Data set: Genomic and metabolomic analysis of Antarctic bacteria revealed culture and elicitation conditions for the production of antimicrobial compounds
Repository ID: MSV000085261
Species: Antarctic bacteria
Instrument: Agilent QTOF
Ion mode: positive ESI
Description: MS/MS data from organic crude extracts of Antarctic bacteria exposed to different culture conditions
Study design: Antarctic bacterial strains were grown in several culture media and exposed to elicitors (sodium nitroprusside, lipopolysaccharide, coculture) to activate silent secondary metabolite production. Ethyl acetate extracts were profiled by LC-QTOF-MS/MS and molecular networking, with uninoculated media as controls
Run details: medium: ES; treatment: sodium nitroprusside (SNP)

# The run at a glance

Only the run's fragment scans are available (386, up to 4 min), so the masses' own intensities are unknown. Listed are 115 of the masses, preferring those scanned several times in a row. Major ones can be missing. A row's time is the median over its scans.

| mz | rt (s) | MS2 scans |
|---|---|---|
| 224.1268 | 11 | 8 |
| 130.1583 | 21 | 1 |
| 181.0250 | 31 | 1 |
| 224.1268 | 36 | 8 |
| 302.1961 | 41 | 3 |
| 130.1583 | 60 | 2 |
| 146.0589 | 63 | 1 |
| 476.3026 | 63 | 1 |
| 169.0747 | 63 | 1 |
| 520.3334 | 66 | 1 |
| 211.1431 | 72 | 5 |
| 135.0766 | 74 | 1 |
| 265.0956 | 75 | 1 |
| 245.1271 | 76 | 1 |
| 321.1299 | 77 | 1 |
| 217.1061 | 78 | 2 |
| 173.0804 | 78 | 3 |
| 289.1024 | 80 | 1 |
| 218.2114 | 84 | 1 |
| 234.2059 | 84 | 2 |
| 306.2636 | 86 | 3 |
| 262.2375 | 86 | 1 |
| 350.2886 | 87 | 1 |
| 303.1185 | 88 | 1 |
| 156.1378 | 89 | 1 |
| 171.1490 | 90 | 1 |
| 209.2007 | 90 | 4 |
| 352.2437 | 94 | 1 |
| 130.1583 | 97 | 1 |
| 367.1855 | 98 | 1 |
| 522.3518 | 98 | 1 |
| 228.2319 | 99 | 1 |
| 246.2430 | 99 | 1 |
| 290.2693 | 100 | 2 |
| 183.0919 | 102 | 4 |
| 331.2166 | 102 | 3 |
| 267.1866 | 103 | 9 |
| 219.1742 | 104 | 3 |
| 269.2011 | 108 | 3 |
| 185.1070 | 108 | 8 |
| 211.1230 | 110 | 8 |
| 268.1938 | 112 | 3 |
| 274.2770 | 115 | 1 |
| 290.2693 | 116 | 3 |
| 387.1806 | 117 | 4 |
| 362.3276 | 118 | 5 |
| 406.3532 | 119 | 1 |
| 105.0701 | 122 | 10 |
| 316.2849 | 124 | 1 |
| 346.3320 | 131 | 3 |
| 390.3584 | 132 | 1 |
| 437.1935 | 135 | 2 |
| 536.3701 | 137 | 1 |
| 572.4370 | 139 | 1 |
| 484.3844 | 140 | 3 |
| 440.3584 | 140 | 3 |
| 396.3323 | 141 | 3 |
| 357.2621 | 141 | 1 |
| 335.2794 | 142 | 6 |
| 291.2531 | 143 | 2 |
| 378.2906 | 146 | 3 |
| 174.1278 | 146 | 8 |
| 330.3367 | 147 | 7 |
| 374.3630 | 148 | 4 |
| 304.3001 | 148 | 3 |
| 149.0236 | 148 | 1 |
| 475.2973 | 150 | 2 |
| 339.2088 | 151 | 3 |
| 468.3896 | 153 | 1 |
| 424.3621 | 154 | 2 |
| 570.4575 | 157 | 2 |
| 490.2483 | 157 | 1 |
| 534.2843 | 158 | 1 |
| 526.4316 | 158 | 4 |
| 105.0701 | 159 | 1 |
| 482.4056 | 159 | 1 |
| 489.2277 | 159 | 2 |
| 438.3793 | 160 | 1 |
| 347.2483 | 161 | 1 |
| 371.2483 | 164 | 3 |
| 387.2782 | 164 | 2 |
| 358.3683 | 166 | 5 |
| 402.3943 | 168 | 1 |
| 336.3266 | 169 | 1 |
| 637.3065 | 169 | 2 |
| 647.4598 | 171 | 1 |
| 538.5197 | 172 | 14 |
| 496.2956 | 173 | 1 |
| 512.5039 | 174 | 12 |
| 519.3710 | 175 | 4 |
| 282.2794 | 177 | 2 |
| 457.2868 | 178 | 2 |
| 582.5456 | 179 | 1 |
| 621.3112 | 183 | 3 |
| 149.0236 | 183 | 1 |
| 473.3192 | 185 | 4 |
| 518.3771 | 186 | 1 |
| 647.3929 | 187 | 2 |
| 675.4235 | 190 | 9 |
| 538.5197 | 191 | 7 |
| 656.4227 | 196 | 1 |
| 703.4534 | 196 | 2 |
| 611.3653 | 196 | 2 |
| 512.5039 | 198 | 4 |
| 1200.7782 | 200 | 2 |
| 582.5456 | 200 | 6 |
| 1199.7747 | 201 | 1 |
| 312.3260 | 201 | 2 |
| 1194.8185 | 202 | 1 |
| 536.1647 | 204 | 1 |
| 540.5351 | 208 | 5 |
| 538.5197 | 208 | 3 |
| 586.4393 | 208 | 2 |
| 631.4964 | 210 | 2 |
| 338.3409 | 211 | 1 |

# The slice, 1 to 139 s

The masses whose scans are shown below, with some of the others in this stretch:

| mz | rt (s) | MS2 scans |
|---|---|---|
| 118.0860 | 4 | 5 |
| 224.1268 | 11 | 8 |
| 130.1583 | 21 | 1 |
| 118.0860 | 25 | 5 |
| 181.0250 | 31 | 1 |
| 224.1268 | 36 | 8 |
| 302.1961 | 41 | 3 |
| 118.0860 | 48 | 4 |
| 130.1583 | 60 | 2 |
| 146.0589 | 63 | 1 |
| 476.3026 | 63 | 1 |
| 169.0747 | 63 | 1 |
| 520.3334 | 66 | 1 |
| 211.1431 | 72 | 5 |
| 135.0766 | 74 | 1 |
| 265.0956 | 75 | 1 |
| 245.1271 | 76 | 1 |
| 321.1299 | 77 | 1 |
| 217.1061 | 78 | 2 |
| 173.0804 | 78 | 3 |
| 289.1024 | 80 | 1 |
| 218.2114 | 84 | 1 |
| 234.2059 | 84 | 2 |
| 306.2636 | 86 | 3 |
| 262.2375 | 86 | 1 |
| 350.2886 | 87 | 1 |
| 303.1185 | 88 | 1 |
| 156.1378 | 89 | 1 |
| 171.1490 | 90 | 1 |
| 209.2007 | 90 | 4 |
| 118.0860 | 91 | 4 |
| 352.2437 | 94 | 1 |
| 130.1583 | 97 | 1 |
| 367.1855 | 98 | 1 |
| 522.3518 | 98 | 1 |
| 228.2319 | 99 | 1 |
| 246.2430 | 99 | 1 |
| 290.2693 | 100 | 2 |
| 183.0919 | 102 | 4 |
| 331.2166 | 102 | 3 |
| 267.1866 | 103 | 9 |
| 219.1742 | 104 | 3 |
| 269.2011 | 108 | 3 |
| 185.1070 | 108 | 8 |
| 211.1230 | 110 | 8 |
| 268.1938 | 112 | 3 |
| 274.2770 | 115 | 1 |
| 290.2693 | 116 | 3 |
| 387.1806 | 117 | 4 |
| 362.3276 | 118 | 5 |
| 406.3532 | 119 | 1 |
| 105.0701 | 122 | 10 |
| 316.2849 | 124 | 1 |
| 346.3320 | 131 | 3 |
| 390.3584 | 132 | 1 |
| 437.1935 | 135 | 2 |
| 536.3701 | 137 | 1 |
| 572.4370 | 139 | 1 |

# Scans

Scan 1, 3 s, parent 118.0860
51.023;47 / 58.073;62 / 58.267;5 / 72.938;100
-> Ion formula probably C5H12NO2+. Some main peaks are unassigned, so the spectrum may be mixed.

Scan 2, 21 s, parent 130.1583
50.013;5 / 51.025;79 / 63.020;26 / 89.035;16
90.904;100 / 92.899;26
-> Ion formula probably C8H20N+. Some main peaks are unassigned, so the spectrum may be mixed.

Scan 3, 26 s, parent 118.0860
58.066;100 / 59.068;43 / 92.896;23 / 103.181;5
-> Composition C5H12NO2+; not identified further.
Annotated peaks: 58.066: C3H8N+

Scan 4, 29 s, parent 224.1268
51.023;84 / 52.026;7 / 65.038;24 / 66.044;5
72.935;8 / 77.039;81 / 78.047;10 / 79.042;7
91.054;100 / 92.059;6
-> Composition C12H18NO3+; not identified further. A better scan would help confirm this.
Annotated peaks: 51.023: C4H3+ | 65.038: C5H5+ | 77.039: C6H5+ | 91.054: C7H7+

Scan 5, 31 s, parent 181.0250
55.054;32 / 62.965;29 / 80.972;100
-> Ion formula probably C5H10O5P+. A better scan would help confirm this.
Annotated peaks: 55.054: C4H7+ | 80.972: H2O3P+

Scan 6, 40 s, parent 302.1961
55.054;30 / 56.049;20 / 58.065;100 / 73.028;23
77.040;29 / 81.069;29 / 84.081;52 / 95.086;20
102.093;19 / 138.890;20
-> Ion C15H28NO5+, likely [M+H]+ of C15H27NO5; structure open.
Annotated peaks: 55.054: C4H7+ | 56.049: C3H6N+ | 58.065: C3H8N+ | 73.028: C3H5O2+ | 81.069: C6H9+ | 84.081: C5H10N+ | 95.086: C7H11+
Ranked candidates for C15H27NO5 [M+H]+: CC1(C)CC(OC(=O)CCC(=O)O)CC(C)(C)N1CCO 0.11 | CC1(C)CC(O)CC(C)(C)N1CCOC(=O)CCC(=O)O 0.04 | not listed 0.85

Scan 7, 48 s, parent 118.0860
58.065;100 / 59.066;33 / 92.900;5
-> Composition C5H12NO2+; not identified further.
Annotated peaks: 58.065: C3H8N+

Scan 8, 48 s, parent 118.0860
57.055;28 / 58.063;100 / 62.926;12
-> Composition C5H12NO2+; not identified further.
Annotated peaks: 58.063: C3H8N+

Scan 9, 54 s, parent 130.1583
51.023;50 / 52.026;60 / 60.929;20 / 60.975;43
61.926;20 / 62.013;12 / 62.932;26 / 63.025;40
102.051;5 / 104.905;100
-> Ion formula probably C8H20N+. Some main peaks are unassigned, so the spectrum may be mixed.

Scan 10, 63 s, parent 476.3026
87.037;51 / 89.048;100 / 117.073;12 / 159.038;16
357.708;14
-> Ion formula probably C20H46NO11+. A better scan would help confirm this.

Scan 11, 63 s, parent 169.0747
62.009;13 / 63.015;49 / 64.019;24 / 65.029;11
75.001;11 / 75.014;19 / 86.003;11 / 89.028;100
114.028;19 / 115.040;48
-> Composition C11H9N2+; not identified further. A better scan would help confirm this. Some main peaks are unassigned, so the spectrum may be mixed.

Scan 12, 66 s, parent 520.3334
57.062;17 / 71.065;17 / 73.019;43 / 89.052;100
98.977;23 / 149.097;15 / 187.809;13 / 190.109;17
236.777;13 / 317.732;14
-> Ion formula probably C22H50NO12+. A better scan would help confirm this. Some main peaks are unassigned, so the spectrum may be mixed.

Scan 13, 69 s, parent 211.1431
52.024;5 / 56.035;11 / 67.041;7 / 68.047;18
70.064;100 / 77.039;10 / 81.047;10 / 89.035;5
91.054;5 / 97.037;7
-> Ion C11H19N2O2+, likely [M+H]+ of C11H18N2O2; structure open.
Annotated peaks: 70.064: C4H8N+ | 77.039: C6H5+ | 89.035: C2H5N2O2+ | 91.054: C7H7+
Ranked candidates for C11H18N2O2 [M+H]+: Cyclo(proline-leucine), CC(C)CC1NC(=O)C2CCCN2C1=O 0.39 | not listed 0.61

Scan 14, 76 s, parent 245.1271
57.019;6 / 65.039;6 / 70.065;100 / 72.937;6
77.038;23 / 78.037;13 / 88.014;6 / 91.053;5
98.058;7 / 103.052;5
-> [M+H]+ of C14H16N2O2; a weak lead is cyclo(L-Phe-D-Pro), O=C1NC(Cc2ccccc2)C(=O)N2CCCC12 or something close to it.
Annotated peaks: 65.039: C5H5+ | 70.065: C4H8N+ | 77.038: C6H5+ | 91.053: C7H7+ | 98.058: C5H8NO+ | 103.052: C8H7+

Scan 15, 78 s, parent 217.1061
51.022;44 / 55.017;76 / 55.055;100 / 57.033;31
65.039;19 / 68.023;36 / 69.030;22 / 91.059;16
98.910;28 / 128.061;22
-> Mass differences fit C6H10O5 to 55.055. Ranked ion formulas (unconfirmed): C10H17O5+, score 0.64. Top candidate: [M+H]+ of C10H16O5. Assuming C10H17O5+: assigned product ions: 65.039 C5H5+, 57.033 C3H5O+, 55.055 C4H7+, 55.017 C3H3O+, 51.022 C4H3+. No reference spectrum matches.

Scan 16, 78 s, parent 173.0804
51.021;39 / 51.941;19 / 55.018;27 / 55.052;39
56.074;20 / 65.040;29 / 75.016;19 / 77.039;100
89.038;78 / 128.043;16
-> Ion C8H13O4+, likely [M+H]+ of C8H12O4; structure open. A better scan would help confirm this.
Annotated peaks: 55.018: C3H3O+ | 65.040: C5H5+ | 77.039: C6H5+ | 89.038: C7H5+
Ranked candidates for C8H12O4 [M+H]+: 1,4-Cyclohexanedicarboxylic acid, O=C(O)C1CCC(C(=O)O)CC1 0.21 | O=C1CC2C(CC(O)C2CO)O1 0.04 | O=C1CC2C(O)CC(O)C2CO1 0.03 | not listed 0.72

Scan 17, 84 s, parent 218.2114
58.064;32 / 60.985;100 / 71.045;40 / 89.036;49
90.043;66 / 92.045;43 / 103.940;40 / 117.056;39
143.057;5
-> Ion formula probably C12H28NO2+. A better scan would help confirm this. Some main peaks are unassigned, so the spectrum may be mixed.

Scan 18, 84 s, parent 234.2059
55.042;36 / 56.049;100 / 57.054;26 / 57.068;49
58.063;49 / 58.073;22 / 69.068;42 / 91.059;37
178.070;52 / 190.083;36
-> Ion formula probably C12H28NO3+.

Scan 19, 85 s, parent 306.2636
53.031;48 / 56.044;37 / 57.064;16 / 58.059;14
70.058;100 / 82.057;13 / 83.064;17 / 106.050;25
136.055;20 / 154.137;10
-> Ion formula probably C16H36NO4+. A better scan would help confirm this. Some main peaks are unassigned, so the spectrum may be mixed.

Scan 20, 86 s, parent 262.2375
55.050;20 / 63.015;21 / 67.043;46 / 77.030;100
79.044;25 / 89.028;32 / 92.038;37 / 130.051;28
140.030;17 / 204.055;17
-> Composition C14H32NO3+; not identified further. A better scan would help confirm this. Some main peaks are unassigned, so the spectrum may be mixed.

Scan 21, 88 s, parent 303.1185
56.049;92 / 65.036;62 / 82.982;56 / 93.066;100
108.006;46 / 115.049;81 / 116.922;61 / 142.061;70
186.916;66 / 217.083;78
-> Small ions: 115.049 C4H7N2O2+, 56.049 C3H6N+. Ranked ion formulas (unconfirmed): C13H15N6O3+, score 0.15; C12H19N2O7+, score 0.11. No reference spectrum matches.

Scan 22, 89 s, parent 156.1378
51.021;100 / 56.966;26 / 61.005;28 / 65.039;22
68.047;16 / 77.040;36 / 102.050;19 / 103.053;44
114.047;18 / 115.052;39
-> Ion formula probably C9H18NO+. Some main peaks are unassigned, so the spectrum may be mixed.

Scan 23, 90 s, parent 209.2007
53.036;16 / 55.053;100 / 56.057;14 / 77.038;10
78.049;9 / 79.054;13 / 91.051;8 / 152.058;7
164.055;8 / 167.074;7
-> Composition C13H25N2+; not identified further. A better scan would help confirm this.
Annotated peaks: 55.053: C4H7+ | 77.038: C6H5+ | 79.054: C6H7+
Ranked candidates for C13H24N2 [M+H]+: N,N'-dicyclohexylmethanimidamide, C(=NC1CCCCC1)NC1CCCCC1 0.11 | not listed 0.89

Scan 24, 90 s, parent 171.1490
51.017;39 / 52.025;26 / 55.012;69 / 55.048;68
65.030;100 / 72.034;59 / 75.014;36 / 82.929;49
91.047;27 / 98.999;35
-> Composition C9H19N2O+; not identified further. A better scan would help confirm this. Some main peaks are unassigned, so the spectrum may be mixed.

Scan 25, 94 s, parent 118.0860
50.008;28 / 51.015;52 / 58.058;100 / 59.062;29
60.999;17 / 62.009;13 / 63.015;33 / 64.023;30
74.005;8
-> Composition C5H12NO2+; not identified further. A better scan would help confirm this. Some main peaks are unassigned, so the spectrum may be mixed.

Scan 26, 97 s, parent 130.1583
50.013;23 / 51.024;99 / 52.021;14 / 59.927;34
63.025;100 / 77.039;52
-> Ion formula probably C8H20N+. A better scan would help confirm this. Some main peaks are unassigned, so the spectrum may be mixed.

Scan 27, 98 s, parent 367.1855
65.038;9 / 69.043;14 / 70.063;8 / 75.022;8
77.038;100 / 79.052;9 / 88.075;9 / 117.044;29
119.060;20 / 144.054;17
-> Small ions: 88.075 C4H10NO+, 70.063 C4H8N+, 69.043 C3H5N2+. No confident formula. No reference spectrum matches.

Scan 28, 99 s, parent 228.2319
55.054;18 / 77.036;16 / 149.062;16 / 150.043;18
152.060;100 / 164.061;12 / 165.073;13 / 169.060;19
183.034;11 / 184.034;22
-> Ion formula probably C14H30NO+. Another ion of the same compound would help confirm this. Some main peaks are unassigned, so the spectrum may be mixed.

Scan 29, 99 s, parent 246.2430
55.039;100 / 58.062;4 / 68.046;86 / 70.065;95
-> Ion formula probably C14H32NO2+. Some main peaks are unassigned, so the spectrum may be mixed.

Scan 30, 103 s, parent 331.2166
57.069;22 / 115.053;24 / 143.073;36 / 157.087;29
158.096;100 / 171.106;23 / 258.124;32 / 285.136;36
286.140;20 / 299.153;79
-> [M]+ of C23H27N2; best candidate, uncertain: CN1C(=CC2=[N+](C)c3ccccc3C2(C)C)C(C)(C)c2ccccc21.

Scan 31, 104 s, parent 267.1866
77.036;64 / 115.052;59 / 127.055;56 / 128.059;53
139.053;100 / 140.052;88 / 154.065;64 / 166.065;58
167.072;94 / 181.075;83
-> Likely calcium adduct ion: CaC14H29NO+.

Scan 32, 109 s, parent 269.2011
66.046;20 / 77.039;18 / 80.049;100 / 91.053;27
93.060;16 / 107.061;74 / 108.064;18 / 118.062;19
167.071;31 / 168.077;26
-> Likely 6PPD, CC(C)CC(C)Nc1ccc(Nc2ccccc2)cc1 (C18H24N2, [M+H]+). Class: Organonitrogen compounds.
Annotated peaks: 77.039: C6H5+ phenyl | 80.049: C5H6N+ | 91.053: C7H7+ | 107.061: C6H7N2+
Ranked candidates for C18H24N2 [M+H]+: 6PPD, CC(C)CC(C)Nc1ccc(Nc2ccccc2)cc1 0.85 | 4-N-hexan-2-yl-1-N-phenylbenzene-1,4-diamine, CCCCC(C)Nc1ccc(Nc2ccccc2)cc1 0.04 | not listed 0.11

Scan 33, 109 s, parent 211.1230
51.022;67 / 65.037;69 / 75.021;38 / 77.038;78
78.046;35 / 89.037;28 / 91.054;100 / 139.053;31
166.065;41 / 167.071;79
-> Ion C14H15N2+, likely [M+H]+ of C14H14N2; structure open.
Annotated peaks: 51.022: C4H3+ | 65.037: C5H5+ | 77.038: C6H5+ | 89.037: C7H5+ | 91.054: C7H7+ | 139.053: C11H7+ | 166.065: C12H8N+
Ranked candidates for C14H14N2 [M+H]+: N,N-diphenylaziridin-1-amine, c1ccc(N(c2ccccc2)N2CC2)cc1 0.07 | 2-ethenyl-1,1-diphenylhydrazine, C=CNN(c1ccccc1)c1ccccc1 0.05 | not listed 0.88

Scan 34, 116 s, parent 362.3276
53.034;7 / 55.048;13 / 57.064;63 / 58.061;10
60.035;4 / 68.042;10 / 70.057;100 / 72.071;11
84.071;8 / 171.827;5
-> Ion formula probably C20H44NO4+. A better scan would help confirm this. Some main peaks are unassigned, so the spectrum may be mixed.

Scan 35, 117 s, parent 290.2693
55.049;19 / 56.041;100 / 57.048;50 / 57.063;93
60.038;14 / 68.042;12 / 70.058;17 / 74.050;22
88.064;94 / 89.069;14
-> Ion formula probably C16H36NO3+. A better scan would help confirm this. Some main peaks are unassigned, so the spectrum may be mixed.

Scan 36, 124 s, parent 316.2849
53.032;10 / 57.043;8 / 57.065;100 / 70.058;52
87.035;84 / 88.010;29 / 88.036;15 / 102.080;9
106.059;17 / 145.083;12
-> Ion formula probably C18H38NO3+. A better scan would help confirm this. Some main peaks are unassigned, so the spectrum may be mixed.

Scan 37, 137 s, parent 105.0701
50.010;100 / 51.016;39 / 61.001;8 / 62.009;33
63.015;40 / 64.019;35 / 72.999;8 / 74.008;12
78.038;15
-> Composition C8H9+; not identified further. Some main peaks are unassigned, so the spectrum may be mixed.

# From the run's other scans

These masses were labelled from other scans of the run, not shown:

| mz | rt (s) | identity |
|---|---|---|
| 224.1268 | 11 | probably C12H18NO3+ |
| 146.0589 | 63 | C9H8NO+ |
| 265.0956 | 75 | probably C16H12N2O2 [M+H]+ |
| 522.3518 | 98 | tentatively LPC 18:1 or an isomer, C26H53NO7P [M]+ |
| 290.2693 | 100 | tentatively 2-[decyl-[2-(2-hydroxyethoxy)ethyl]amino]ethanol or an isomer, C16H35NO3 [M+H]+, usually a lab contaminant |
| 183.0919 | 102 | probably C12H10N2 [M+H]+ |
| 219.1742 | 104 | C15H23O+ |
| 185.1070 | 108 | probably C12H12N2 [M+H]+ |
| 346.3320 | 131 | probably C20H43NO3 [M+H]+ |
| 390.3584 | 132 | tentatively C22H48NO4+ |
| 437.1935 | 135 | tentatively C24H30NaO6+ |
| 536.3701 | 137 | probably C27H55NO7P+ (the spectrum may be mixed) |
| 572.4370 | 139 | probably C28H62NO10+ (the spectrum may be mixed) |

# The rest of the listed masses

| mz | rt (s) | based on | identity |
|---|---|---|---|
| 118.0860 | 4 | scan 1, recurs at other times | tentatively C5H12NO2+ (the spectrum may be mixed) (perhaps background, or a peak's tail) |
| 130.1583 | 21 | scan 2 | tentatively C8H20N+ (the spectrum may be mixed) |
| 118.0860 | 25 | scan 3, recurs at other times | C5H12NO2+ (perhaps background, or a peak's tail) |
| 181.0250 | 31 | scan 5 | tentatively C5H10O5P+ |
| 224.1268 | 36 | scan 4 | probably C12H18NO3+ |
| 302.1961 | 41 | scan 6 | probably C15H27NO5 [M+H]+ |
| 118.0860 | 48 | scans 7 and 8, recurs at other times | C5H12NO2+ (perhaps background, or a peak's tail) |
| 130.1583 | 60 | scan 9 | tentatively C8H20N+ (the spectrum may be mixed) |
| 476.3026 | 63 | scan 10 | tentatively C20H46NO11+ |
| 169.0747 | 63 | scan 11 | probably C11H9N2+ (the spectrum may be mixed) |
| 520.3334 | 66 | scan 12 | tentatively C22H50NO12+ (the spectrum may be mixed) |
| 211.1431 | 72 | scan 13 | probably C11H18N2O2 [M+H]+ |
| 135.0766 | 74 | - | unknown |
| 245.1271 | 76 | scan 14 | tentatively cyclo(L-Phe-D-Pro) or an isomer, C14H16N2O2 [M+H]+ |
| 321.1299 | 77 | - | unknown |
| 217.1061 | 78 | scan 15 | unknown |
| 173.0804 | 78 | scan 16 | probably C8H12O4 [M+H]+ |
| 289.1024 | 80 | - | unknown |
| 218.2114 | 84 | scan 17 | tentatively C12H28NO2+ (the spectrum may be mixed) |
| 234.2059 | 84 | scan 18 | tentatively C12H28NO3+ |
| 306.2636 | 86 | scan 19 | tentatively C16H36NO4+ (the spectrum may be mixed) |
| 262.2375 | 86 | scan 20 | probably C14H32NO3+ (the spectrum may be mixed) |
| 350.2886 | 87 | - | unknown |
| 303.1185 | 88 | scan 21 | unknown |
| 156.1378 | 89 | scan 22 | tentatively C9H18NO+ (the spectrum may be mixed) |
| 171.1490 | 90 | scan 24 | probably C9H19N2O+ (the spectrum may be mixed) |
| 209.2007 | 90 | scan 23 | probably C13H25N2+ |
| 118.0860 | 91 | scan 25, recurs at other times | probably C5H12NO2+ (the spectrum may be mixed) (perhaps background, or a peak's tail) |
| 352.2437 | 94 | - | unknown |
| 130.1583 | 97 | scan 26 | tentatively C8H20N+ (the spectrum may be mixed) |
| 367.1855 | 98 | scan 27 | unknown |
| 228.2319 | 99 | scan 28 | tentatively C14H30NO+ (the spectrum may be mixed) |
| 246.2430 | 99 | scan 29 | tentatively C14H32NO2+ (the spectrum may be mixed) |
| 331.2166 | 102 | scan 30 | tentatively CN1C(=CC2=[N+](C)c3ccccc3C2(C)C)C(C)(C)c2ccccc21, C23H27N2 [M]+, usually a lab contaminant |
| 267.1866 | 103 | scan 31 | probably a calcium adduct ion |
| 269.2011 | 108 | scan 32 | likely 6PPD, C18H24N2 [M+H]+, usually a lab contaminant |
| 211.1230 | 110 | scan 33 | probably C14H14N2 [M+H]+ |
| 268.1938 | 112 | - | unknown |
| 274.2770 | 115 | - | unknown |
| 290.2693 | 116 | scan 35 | tentatively C16H36NO3+ (the spectrum may be mixed) |
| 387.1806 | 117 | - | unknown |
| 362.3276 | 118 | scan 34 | tentatively C20H44NO4+ (the spectrum may be mixed) |
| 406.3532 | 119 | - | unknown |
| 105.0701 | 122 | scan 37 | probably C8H9+ (the spectrum may be mixed) |
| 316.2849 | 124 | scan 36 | tentatively C18H38NO3+ (the spectrum may be mixed) |